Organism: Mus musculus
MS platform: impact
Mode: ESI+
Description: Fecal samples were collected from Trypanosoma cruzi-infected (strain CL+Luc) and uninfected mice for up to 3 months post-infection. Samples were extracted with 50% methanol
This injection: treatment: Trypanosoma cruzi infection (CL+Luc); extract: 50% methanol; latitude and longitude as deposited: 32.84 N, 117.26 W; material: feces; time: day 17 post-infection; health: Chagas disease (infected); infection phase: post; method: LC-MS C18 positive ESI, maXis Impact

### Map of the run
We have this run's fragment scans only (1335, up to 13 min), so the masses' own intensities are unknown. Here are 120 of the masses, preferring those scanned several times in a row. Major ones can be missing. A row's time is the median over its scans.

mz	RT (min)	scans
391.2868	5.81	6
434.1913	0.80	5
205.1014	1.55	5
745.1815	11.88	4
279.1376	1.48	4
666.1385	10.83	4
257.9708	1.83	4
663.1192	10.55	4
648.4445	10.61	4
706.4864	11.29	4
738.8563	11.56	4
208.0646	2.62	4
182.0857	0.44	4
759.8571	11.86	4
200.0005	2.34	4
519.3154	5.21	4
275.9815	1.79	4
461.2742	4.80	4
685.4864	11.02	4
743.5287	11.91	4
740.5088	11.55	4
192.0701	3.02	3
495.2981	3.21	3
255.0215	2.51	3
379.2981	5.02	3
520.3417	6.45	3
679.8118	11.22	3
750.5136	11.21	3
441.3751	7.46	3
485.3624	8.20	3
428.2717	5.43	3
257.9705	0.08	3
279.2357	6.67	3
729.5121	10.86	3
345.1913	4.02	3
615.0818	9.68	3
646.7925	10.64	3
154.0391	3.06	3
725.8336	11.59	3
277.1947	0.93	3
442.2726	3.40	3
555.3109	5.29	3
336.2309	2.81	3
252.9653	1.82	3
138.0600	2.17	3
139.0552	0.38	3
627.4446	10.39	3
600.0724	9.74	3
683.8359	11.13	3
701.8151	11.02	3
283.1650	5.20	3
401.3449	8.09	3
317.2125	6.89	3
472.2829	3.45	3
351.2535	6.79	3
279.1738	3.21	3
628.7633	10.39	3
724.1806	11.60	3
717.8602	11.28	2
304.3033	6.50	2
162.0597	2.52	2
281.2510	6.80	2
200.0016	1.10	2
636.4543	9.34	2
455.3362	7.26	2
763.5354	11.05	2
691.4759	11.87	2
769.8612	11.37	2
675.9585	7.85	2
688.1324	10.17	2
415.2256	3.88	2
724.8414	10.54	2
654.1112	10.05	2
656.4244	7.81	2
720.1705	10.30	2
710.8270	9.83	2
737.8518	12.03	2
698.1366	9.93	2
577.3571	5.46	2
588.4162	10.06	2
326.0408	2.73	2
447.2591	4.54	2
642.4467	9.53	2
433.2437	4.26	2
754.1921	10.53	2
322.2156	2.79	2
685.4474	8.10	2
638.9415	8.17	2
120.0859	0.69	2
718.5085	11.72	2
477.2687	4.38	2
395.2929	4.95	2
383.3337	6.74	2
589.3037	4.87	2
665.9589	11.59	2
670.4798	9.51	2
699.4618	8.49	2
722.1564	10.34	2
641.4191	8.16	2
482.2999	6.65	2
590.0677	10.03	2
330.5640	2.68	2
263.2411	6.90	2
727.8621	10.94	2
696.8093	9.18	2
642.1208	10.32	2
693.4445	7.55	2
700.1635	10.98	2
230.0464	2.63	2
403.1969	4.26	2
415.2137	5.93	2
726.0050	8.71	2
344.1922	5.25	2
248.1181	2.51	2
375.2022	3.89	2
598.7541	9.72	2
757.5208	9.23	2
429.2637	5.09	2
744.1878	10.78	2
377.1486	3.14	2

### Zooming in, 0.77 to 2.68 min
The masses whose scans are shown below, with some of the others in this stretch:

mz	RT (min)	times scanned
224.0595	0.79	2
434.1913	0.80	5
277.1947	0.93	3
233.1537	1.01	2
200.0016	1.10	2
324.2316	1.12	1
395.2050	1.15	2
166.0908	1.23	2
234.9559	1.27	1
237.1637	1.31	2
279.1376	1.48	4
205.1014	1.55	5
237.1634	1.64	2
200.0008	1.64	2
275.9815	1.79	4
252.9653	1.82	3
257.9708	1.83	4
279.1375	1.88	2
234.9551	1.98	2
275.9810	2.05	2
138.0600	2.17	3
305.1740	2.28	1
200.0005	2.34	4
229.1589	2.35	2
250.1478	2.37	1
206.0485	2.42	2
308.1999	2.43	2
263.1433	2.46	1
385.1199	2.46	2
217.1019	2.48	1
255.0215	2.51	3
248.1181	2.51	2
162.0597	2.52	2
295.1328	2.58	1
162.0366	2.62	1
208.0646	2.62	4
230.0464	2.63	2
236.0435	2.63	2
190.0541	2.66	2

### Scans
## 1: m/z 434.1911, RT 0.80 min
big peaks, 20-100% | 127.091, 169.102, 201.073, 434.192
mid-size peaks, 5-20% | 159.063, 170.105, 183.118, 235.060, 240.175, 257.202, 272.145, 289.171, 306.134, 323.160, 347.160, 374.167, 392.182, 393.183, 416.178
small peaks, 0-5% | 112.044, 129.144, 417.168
Ion C17H32N5O4S2+, likely [M+H]+ of C17H31N5O4S2; structure open. (p = 0.82).
Assigned peaks: 169.102 C13H13+; 183.118 C14H15+; 201.073 C13H13S+; 272.145 C12H22N3O2S+ loss of C5H10N2O2S; 289.171 C12H25N4O2S+ loss of C5H7NO2S; 306.134 C12H24N3O2S2+ loss of C5H8N2O2; 323.160 C12H27N4O2S2+ loss of C5H5NO2; 347.160 C14H27N4O2S2+ loss of C3H5NO2; 374.167 C15H28N5O2S2+ loss of C2H4O2; 392.182 C15H30N5O3S2+ loss of C2H2O; 416.178 C17H30N5O3S2+ loss of H2O; 417.168 C17H29N4O4S2+ loss of NH3; 434.192 C17H32N5O4S2+ (precursor)

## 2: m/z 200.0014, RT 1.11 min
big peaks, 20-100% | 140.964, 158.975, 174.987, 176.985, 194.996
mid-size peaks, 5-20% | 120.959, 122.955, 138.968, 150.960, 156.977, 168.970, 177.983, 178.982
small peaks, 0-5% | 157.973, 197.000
Reads as inorganic or metal-containing ion. (p = 0.80)

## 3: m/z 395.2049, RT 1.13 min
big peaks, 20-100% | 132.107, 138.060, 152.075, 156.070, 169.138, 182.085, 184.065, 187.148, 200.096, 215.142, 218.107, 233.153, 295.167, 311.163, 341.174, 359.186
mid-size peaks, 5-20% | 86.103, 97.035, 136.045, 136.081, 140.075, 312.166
Ion C16H31N2O9+, likely [M+H]+ of C16H30N2O9; structure open. (p = 0.82). Likely class: Carboxylic acids and derivatives. This scan alone may not settle the call.
Assigned peaks: 187.148 C14H19+; 215.142 C10H19N2O3+ loss of C6H12O6; 233.153 C15H21O2+; 295.167 C15H23N2O4+; 311.163 C15H23N2O5+; 341.174 C16H25N2O6+ loss of 3 H2O; 359.186 C16H27N2O7+ loss of 2 H2O

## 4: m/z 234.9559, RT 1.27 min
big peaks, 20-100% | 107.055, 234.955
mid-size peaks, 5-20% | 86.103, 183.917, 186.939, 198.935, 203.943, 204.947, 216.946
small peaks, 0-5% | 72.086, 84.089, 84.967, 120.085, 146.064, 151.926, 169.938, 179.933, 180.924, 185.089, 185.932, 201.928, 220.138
Reads as inorganic or metal-containing ion. (p = 0.80)

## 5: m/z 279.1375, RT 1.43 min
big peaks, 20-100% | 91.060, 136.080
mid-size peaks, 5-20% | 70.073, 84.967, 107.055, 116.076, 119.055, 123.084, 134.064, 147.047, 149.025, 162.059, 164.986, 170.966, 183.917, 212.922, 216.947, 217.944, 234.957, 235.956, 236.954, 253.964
Ion formula probably C14H19N2O4+. This scan alone may not settle the call. Some main peaks are unassigned, so the spectrum may be mixed.

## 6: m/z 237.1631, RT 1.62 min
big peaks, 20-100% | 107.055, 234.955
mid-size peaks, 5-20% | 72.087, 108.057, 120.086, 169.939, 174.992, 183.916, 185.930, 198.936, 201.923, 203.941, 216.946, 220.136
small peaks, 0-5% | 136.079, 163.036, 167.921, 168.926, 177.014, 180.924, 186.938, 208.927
Ion formula probably C13H21N2O2+. The call may need more than this one scan. Some main peaks are unassigned, so the spectrum may be mixed.

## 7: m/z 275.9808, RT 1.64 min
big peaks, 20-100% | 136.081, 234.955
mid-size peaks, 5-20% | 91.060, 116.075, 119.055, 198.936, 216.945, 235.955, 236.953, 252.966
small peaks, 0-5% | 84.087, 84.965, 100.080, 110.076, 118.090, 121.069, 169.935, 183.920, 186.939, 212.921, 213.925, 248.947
Reads as inorganic or metal-containing ion. (p = 0.80)

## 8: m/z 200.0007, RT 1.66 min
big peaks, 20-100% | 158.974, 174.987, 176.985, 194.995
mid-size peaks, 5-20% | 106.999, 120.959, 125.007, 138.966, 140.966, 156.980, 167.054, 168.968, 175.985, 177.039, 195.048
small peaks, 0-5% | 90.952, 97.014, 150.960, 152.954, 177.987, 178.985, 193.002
Reads as inorganic or metal-containing ion. (p = 0.80)

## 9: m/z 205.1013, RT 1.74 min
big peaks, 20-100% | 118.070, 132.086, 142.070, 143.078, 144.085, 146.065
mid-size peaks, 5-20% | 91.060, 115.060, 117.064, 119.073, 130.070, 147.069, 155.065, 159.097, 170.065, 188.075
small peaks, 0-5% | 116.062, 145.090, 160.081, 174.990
Losses from the precursor: NH3 to 188.075, H2O + NH3 to 170.065, CH2O2 to 159.097, C2H5NO2 to 130.070. Ranked ion formulas (unconfirmed): C8H17N2O2S+ 0.90. The first would be C8H16N2O2S as [M+H]+. If C8H17N2O2S+: assigned product ions: 188.075 C8H14NO2S+, 170.065 C8H12NOS+, 159.097 C7H15N2S+, 155.065 C7H11N2S+, 146.065 C6H12NOS+, 144.085 C7H14NS+, 142.070 C7H12NS+, 132.086 C6H14NS+, 130.070 C6H12NS+, 118.070 C5H12NS+, 115.060 C6H11S+.

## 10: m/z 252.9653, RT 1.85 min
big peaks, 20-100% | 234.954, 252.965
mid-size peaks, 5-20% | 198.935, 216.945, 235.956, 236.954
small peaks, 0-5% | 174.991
Reads as inorganic or metal-containing ion. (p = 0.80)

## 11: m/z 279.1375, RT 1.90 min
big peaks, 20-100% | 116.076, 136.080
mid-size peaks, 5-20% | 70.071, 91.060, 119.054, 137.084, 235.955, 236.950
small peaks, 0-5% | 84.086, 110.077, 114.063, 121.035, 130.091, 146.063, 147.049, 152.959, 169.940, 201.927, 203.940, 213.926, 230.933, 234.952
Ion formula probably C14H19N2O4+. This scan alone may not settle the call. Some main peaks are unassigned, so the spectrum may be mixed.

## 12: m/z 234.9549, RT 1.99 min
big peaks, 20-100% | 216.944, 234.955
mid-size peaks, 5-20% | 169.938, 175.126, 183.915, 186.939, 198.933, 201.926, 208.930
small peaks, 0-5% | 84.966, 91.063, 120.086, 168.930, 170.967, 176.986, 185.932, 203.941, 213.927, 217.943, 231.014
Reads as inorganic or metal-containing ion. (p = 0.80)

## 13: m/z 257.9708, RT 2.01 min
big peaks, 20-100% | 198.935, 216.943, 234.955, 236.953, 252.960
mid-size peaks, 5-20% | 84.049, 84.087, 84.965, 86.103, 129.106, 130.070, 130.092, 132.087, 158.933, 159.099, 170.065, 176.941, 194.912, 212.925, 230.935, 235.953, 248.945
Reads as inorganic or metal-containing ion. (p = 0.80)

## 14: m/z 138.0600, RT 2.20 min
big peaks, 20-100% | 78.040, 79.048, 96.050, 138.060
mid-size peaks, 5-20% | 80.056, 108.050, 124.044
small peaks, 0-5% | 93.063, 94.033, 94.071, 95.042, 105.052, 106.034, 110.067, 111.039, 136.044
Losses from the precursor: CH2O to 108.050, C2H2O to 96.050.

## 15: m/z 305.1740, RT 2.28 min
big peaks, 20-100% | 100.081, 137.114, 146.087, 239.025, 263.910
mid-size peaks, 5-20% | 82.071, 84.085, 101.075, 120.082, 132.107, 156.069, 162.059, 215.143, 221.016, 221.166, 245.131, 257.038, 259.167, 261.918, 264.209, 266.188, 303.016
Ion formula probably C13H25N2O6+. This scan alone may not settle the call. Some main peaks are unassigned, so the spectrum may be mixed.

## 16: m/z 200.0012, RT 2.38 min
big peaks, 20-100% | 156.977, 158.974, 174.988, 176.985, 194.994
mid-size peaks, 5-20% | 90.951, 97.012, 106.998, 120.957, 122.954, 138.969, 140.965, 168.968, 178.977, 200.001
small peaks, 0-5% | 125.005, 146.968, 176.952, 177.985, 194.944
Reads as inorganic or metal-containing ion. (p = 0.80)

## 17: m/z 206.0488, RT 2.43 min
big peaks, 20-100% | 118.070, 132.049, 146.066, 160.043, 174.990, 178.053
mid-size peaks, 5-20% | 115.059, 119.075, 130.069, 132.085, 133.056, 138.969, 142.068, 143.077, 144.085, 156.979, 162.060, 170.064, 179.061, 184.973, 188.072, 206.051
Losses from the precursor: CO to 178.053, CH2O2 to 160.043, C2H2O3 to 132.049. Ranked ion formulas (unconfirmed): C7H12NO4S+ 0.85. The first would be C7H11NO4S as [M+H]+. If C7H12NO4S+: fragments: 178.053 C6H12NO3S+, 162.060 C6H12NO2S+, 160.043 C6H10NO2S+, 132.049 C5H10NOS+, 118.070 C5H12NS+, 115.059 C6H11S+.

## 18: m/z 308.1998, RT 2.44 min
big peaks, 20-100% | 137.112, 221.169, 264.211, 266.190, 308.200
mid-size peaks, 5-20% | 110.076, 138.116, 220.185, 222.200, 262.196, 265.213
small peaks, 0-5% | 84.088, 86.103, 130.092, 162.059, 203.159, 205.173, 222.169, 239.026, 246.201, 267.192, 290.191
Ion formula probably C16H26N3O3+. This scan alone may not settle the call.

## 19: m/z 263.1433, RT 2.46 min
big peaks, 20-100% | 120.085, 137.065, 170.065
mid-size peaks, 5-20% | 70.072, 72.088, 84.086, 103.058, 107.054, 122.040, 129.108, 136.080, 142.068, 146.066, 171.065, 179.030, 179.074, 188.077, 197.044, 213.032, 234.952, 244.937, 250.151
Ranked ion formulas (unconfirmed): C11H23N2O3S+ 0.35.

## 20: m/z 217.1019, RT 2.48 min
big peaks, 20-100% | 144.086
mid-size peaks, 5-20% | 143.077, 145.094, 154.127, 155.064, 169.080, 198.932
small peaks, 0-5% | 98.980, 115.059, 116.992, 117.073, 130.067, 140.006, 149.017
Ranked ion formulas (unconfirmed): C9H17N2O2S+ 0.75. The first would be C9H16N2O2S as [M+H]+. If C9H17N2O2S+: fragments: 169.080 C8H13N2S+, 155.064 C7H11N2S+, 144.086 C7H14NS+, 130.067 C9H8N+, 117.073 C6H13S+, 115.059 C6H11S+.

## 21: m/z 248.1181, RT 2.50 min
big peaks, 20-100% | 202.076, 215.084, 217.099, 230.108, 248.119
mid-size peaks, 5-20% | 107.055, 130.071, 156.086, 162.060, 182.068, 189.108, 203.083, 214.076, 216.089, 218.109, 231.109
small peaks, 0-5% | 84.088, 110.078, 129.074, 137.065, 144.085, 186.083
Losses from the precursor: H2O to 230.108, CH2O to 218.109, C2H6O to 202.076.

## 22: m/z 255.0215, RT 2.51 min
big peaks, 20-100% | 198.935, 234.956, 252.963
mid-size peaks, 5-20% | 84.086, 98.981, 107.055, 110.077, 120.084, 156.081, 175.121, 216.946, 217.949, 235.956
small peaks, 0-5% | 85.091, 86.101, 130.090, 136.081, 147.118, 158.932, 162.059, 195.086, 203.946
Reads as inorganic or metal-containing ion. (p = 0.80)

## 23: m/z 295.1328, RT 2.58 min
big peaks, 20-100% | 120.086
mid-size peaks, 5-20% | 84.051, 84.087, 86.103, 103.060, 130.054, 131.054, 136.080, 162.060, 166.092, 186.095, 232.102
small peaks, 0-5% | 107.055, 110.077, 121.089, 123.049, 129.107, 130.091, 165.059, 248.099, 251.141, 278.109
Ion formula probably C14H19N2O5+. This scan alone may not settle the call.

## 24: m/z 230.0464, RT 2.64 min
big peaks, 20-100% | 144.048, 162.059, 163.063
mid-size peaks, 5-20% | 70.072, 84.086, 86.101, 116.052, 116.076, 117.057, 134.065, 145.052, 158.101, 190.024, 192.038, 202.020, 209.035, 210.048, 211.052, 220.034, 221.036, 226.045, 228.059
Ion formula probably C7H13NNaO4S+. This ion alone may not settle the call. Some main peaks are unassigned, so the spectrum may be mixed.

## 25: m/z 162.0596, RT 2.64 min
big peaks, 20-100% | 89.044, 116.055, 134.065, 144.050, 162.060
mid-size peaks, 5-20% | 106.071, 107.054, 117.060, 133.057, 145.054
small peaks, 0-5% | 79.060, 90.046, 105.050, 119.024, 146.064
Ion C6H12NO2S+, likely [M+H]+ of C6H11NO2S; structure open. This scan alone may not settle the call. (p = 0.75).
Assigned peaks: 107.054 C4H11OS+ loss of C2HNO; 116.055 C5H10NS+ loss of CH2O2; 134.065 C5H12NOS+ loss of CO; 144.050 C6H10NOS+ loss of H2O; 162.060 C6H12NO2S+ (precursor)

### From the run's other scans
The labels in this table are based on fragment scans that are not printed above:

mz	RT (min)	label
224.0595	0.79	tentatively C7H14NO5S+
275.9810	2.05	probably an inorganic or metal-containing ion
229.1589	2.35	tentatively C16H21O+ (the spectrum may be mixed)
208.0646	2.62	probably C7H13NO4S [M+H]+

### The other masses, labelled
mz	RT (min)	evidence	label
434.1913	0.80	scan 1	probably C17H31N5O4S2 [M+H]+
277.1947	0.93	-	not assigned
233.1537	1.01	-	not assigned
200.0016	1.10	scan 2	probably an inorganic or metal-containing ion
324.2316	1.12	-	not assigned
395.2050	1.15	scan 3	probably C16H30N2O9 [M+H]+
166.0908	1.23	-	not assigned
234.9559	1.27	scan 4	probably an inorganic or metal-containing ion
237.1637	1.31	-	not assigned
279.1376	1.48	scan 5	tentatively C14H19N2O4+ (the spectrum may be mixed)
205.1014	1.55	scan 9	not assigned
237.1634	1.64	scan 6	tentatively C13H21N2O2+ (the spectrum may be mixed)
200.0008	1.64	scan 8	probably an inorganic or metal-containing ion
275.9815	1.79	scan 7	probably an inorganic or metal-containing ion
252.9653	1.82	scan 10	probably an inorganic or metal-containing ion
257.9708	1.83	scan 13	probably an inorganic or metal-containing ion
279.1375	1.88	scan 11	tentatively C14H19N2O4+ (the spectrum may be mixed)
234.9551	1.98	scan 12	probably an inorganic or metal-containing ion
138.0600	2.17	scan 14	not assigned
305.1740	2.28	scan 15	tentatively C13H25N2O6+ (the spectrum may be mixed)
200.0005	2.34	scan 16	probably an inorganic or metal-containing ion
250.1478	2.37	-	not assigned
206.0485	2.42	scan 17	not assigned
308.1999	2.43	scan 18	tentatively C16H26N3O3+
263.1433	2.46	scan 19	not assigned
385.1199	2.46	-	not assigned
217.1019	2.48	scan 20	not assigned
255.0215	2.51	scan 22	probably an inorganic or metal-containing ion
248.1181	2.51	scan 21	not assigned
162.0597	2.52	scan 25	probably C6H11NO2S [M+H]+
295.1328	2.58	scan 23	tentatively C14H19N2O5+
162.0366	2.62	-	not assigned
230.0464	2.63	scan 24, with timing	probably [M+Na]+ of the molecule that gives 208.0646 (C7H13NO4S)
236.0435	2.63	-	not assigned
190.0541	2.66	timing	probably [M+H-H2O]+ of the molecule that gives 208.0646 (C7H13NO4S)

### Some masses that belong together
- At 2.62 min, 3 masses probably come from one molecule, C7H13NO4S: 208.0646 [M+H]+, 230.0464 [M+Na]+ and 190.0541 [M+H-H2O]+.